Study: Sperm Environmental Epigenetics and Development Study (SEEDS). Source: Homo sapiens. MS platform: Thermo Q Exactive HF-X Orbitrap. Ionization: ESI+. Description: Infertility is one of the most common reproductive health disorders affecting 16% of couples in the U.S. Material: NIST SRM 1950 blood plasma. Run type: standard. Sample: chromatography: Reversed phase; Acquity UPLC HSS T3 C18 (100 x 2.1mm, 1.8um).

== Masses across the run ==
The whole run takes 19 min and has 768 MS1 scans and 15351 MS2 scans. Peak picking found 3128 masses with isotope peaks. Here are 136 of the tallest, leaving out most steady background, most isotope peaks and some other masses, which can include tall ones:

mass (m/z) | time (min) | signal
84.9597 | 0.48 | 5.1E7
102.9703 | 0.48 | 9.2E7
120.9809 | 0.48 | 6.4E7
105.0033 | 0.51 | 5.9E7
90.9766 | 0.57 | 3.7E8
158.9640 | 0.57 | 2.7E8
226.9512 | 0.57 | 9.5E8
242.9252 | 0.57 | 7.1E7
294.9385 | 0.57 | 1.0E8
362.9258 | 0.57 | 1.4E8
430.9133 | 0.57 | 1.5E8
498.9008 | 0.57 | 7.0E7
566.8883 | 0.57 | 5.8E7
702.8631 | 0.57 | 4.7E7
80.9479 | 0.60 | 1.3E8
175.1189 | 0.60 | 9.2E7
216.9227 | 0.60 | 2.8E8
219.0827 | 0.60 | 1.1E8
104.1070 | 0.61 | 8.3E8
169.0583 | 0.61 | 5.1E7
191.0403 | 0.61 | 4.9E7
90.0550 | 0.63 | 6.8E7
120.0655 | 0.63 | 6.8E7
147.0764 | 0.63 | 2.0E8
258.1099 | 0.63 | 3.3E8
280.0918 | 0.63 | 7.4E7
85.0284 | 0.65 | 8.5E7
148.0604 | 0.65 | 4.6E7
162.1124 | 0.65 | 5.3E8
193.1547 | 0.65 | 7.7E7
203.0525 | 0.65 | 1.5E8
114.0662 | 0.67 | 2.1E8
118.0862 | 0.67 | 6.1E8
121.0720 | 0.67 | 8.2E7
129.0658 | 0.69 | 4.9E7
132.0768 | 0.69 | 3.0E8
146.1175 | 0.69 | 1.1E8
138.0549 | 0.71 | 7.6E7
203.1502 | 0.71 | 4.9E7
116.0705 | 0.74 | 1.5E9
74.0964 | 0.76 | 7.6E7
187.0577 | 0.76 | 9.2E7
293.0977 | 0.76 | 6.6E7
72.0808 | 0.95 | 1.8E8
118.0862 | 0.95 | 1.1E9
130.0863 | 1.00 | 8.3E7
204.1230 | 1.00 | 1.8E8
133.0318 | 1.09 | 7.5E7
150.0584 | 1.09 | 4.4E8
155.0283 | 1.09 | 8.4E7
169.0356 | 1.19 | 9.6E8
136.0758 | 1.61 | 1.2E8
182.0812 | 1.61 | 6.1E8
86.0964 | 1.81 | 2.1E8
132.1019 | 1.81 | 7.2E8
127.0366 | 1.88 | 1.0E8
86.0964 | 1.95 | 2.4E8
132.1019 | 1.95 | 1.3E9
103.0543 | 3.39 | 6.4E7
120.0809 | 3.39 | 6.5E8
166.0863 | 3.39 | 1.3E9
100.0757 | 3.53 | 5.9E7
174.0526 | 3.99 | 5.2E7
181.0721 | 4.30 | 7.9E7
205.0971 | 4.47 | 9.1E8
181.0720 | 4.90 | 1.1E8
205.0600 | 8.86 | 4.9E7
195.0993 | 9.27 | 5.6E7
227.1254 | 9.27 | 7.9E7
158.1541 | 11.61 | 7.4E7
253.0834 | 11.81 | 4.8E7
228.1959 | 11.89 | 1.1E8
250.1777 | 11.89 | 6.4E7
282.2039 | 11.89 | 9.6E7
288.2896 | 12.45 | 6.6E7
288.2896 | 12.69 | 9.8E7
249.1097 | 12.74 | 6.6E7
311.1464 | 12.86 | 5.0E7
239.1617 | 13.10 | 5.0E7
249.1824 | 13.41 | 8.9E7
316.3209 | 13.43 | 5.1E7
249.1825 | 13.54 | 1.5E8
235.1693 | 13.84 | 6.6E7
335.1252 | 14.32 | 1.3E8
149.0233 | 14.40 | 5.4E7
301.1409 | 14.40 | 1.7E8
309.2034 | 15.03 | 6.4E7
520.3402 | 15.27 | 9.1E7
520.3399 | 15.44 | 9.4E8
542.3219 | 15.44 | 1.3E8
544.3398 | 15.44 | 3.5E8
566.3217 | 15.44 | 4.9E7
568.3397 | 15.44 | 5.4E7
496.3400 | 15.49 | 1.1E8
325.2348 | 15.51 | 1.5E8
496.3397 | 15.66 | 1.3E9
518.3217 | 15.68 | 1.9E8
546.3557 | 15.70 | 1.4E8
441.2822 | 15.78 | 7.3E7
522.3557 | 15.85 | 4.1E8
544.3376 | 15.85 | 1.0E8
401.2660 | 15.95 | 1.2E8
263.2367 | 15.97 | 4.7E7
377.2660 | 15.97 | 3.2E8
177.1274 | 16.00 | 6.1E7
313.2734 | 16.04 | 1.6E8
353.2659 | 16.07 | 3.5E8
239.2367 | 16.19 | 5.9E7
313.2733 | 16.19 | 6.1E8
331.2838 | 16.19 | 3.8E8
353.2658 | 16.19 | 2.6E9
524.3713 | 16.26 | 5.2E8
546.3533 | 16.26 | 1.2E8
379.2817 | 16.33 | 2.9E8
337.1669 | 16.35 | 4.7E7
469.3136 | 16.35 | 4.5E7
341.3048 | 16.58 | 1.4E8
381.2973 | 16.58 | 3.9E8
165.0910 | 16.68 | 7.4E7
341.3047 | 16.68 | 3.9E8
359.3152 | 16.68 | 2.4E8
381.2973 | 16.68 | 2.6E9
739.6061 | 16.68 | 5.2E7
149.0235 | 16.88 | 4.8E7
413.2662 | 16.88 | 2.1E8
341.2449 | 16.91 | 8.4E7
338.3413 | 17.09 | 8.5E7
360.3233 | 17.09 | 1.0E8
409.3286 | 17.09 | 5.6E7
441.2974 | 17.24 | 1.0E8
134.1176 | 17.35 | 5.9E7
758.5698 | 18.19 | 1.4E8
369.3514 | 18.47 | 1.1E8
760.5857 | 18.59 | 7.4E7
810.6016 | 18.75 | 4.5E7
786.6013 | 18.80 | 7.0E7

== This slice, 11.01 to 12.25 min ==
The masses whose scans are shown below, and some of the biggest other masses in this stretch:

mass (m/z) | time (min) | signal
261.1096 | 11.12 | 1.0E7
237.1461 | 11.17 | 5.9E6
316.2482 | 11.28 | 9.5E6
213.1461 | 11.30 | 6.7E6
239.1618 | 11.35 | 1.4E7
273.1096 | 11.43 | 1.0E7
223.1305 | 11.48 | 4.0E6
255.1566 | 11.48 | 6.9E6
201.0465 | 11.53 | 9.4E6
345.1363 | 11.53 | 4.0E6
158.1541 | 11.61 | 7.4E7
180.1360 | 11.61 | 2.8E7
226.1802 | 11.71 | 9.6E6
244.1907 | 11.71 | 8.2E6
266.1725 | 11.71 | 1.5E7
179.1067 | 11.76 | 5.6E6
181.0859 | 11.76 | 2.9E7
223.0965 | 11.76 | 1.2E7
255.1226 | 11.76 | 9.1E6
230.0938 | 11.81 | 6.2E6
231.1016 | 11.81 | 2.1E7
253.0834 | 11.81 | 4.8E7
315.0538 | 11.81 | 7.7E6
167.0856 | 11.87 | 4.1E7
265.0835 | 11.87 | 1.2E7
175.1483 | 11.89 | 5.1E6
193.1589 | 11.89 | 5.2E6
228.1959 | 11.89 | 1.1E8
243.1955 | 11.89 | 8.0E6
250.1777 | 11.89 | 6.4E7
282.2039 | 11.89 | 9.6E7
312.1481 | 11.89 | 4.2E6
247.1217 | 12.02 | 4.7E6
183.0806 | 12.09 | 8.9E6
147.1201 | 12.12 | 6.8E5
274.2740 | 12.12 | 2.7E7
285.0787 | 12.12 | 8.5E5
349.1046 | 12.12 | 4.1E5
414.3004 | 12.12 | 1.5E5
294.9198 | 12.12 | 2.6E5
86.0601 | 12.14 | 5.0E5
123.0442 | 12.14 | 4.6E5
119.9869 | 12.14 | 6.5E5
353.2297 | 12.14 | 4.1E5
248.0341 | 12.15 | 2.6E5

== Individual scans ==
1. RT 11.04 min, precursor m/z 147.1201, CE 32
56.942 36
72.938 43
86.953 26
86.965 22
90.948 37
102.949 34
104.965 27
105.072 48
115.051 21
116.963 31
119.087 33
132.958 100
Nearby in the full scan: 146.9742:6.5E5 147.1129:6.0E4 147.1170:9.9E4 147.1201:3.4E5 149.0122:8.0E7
Mass differences fit C3H6 to 105.072. The spectrum may be mixed.

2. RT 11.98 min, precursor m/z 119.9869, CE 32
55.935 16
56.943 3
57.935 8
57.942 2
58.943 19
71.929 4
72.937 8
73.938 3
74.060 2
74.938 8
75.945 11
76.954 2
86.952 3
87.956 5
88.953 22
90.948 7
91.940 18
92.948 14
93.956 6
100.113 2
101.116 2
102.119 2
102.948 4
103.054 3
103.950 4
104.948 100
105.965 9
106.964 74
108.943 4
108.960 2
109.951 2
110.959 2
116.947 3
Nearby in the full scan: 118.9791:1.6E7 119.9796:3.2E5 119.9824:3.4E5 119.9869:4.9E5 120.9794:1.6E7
Reads as inorganic or metal-containing ion. The spectrum may be mixed.

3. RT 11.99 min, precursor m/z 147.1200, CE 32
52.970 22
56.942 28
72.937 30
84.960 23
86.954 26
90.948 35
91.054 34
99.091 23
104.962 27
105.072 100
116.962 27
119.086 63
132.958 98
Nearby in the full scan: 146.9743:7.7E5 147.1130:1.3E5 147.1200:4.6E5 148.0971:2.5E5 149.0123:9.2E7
Mass differences fit C3H6 to 105.072. The spectrum may be mixed.

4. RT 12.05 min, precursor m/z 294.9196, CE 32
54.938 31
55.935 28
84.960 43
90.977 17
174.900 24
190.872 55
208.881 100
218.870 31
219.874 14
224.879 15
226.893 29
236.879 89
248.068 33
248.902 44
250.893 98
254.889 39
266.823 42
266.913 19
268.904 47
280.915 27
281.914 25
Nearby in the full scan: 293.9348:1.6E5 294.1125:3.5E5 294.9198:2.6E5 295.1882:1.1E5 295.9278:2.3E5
Reads as inorganic or metal-containing ion. The spectrum may be mixed.

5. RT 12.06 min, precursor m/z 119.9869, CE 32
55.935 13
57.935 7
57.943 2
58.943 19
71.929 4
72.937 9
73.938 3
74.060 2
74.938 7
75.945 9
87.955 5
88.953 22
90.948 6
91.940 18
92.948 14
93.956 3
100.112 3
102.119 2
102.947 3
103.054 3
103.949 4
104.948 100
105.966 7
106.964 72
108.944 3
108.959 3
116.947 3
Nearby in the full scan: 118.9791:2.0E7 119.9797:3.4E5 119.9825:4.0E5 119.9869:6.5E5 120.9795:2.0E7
Reads as inorganic or metal-containing ion. The spectrum may be mixed.

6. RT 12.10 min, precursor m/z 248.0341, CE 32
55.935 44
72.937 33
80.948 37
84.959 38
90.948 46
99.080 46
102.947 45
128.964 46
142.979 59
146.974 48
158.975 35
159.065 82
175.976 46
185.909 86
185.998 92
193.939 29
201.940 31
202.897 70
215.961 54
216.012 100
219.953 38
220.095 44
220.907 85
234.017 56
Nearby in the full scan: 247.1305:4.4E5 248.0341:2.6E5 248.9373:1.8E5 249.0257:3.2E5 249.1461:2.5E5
Reads as inorganic or metal-containing ion.

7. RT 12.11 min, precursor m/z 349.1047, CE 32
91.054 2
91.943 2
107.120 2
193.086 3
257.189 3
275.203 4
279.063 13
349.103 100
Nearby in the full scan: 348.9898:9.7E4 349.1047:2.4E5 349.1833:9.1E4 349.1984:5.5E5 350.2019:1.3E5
Tentative composition C19H18NaO5+. This scan alone may not settle the call. The spectrum may be mixed.
Candidates for C19H18O5 [M+Na]+, with the chance of each:
- Cc1ccc(C=C2Oc3c(ccc(OC(=O)C(C)C)c3C)C2=O)o1 13%
- Cc1cc2oc(-c3ccco3)c(OC(=O)C(C)C)c(=O)c2cc1C 3%
- COc1ccc2c(c1)c(=O)oc1c(C)c(OC(C)C(C)=O)ccc12 3%
- Cc1c(-c2cc3ccccc3o2)oc(=O)c(C)c1OC(=O)C(C)C 3%
- something else 78%
Assigned peaks:
- 349.103 precursor
- 279.063 C15H12NaO4+
- 193.086 C11H13O3+
- 91.054 C7H7+

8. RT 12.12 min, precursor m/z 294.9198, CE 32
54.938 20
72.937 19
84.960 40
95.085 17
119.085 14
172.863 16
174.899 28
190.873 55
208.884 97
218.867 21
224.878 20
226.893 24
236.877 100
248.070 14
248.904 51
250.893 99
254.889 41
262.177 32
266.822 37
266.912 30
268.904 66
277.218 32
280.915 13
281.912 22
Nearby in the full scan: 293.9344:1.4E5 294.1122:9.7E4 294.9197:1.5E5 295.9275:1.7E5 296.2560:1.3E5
Reads as inorganic or metal-containing ion. The spectrum may be mixed.

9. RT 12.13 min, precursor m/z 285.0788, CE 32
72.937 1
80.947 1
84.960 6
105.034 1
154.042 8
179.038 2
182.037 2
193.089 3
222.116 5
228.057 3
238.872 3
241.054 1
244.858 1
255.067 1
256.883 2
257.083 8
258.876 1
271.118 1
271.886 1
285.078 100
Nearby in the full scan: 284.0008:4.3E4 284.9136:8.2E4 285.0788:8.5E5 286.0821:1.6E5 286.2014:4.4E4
Ion C16H14ClN2O+, likely [M+H]+ of C16H13ClN2O; structure open.

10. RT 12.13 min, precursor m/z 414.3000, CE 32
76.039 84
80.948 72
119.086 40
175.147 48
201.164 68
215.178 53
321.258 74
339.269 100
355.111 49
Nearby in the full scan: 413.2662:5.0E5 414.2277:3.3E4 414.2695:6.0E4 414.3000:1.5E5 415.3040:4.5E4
Ion formula C26H40NO3+; adduct and structure open.
Assigned peaks:
- 339.269 C24H35O+
- 321.258 C24H33+
- 201.164 C15H21+
- 175.147 C13H19+
- 119.086 C9H11+
- 76.039 C2H6NO2+

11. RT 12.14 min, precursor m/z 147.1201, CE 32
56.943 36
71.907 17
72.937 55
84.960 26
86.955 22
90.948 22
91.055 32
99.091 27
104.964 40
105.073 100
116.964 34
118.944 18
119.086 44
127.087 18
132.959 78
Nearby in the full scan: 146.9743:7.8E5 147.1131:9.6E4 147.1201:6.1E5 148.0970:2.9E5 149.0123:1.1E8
Mass differences fit C3H6 to 105.073. The spectrum may be mixed.

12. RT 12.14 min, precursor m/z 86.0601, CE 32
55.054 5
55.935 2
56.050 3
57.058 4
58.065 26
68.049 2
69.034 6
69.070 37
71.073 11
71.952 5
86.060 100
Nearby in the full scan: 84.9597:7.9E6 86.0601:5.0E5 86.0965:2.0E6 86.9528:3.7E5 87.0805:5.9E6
Ion C4H8NO+, likely [M+H]+ of C4H7NO; structure open. The spectrum may be mixed.

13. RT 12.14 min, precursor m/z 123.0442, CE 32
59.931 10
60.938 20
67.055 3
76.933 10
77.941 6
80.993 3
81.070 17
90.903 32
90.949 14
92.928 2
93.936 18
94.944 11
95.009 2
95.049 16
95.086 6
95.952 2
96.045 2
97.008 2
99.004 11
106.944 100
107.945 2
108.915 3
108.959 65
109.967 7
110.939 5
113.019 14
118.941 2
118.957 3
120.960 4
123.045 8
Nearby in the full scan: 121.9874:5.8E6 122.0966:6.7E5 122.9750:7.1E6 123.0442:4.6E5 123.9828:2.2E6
Tentative composition C7H7O2+. Possibly formed in the source. Some main peaks are unassigned, so the spectrum may be mixed. The spectrum may be mixed.

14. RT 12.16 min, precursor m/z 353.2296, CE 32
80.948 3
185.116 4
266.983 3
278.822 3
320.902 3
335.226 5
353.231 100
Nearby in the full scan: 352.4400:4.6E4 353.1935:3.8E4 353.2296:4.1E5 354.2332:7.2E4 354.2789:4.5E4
Tentative composition C18H34NaO5+. This scan alone may not settle the call.

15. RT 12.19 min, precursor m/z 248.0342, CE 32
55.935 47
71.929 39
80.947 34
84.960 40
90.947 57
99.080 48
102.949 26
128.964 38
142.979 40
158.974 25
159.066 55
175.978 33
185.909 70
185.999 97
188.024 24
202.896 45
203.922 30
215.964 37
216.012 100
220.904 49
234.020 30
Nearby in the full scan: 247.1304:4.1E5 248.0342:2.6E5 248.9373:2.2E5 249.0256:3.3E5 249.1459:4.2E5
Reads as inorganic or metal-containing ion.

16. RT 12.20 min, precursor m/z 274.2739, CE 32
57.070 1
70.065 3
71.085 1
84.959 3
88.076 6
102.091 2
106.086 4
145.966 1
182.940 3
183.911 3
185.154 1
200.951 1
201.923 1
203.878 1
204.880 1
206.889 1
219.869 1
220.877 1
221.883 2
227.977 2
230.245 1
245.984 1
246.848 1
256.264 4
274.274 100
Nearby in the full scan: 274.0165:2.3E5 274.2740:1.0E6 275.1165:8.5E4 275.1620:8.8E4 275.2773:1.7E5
Tentatively Lauryldiethanolamine, CCCCCCCCCCCCN(CCO)CCO or a related isomer (C16H35NO2, [M+H]+).

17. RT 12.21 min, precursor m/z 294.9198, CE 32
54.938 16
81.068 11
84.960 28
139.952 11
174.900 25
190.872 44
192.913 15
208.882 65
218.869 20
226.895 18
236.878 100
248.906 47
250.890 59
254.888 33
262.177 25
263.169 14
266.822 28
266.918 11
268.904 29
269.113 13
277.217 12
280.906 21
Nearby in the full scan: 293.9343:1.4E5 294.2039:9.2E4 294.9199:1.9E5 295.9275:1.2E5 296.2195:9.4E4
Reads as inorganic or metal-containing ion. The spectrum may be mixed.

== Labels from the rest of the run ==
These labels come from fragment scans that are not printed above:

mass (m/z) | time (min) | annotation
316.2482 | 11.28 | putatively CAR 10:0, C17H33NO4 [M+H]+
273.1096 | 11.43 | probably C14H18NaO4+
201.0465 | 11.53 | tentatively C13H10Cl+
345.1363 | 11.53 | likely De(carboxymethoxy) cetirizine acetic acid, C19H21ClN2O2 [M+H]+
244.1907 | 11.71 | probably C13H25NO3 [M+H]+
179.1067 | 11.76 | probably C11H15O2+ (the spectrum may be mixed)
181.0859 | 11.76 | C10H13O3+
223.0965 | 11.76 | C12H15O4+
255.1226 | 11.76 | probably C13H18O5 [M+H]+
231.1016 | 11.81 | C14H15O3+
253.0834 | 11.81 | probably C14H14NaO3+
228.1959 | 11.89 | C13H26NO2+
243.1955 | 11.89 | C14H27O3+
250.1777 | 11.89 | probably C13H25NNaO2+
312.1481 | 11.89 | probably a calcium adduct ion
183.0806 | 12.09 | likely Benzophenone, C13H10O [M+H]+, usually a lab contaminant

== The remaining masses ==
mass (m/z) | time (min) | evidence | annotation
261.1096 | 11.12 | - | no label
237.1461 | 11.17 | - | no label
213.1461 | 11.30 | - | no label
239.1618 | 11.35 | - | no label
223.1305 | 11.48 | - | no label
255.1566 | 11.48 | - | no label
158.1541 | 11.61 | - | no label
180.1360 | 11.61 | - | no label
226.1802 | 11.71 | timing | probably [M+H-H2O]+ of the molecule that gives 244.1907 (C13H25NO3)
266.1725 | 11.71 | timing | probably [M+Na]+ of the molecule that gives 244.1907 (C13H25NO3)
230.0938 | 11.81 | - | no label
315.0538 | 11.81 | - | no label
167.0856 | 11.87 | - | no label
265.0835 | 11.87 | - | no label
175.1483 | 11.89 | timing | probably [M+H-2H2O]+ of the molecule that gives 228.1959 (C13H22O2)
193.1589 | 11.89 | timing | probably [M+H-H2O]+ of the molecule that gives 228.1959 (C13H22O2)
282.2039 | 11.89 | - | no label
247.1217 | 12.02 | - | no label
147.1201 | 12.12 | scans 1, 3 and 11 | no label
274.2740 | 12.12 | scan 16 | tentatively Lauryldiethanolamine or an isomer, C16H35NO2 [M+H]+, usually a lab contaminant
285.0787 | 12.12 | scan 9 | probably C16H13ClN2O [M+H]+
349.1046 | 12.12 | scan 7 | tentatively C19H18NaO5+ (the spectrum may be mixed)
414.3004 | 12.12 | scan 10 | C26H40NO3+
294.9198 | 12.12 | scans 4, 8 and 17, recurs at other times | probably an inorganic or metal-containing ion (perhaps background, or a peak's tail)
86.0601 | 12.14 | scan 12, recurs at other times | probably C4H7NO [M+H]+ (the spectrum may be mixed) (perhaps background, or a peak's tail)
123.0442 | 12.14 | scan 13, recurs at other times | tentatively C7H7O2+ (the spectrum may be mixed) (perhaps background, or a peak's tail)
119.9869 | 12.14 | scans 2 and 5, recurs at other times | probably an inorganic or metal-containing ion (perhaps background, or a peak's tail)
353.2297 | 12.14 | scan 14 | tentatively C18H34NaO5+
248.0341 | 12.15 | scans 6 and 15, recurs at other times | probably an inorganic or metal-containing ion (perhaps background, or a peak's tail)

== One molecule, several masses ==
- At 11.71 min, 3 masses probably come from one molecule, C13H25NO3: 244.1907 [M+H]+, 266.1725 [M+Na]+ and 226.1802 [M+H-H2O]+.
- At 11.89 min, 3 masses probably come from one molecule, C13H22O2: 228.1959 [M+NH4]+, 193.1589 [M+H-H2O]+ and 175.1483 [M+H-2H2O]+.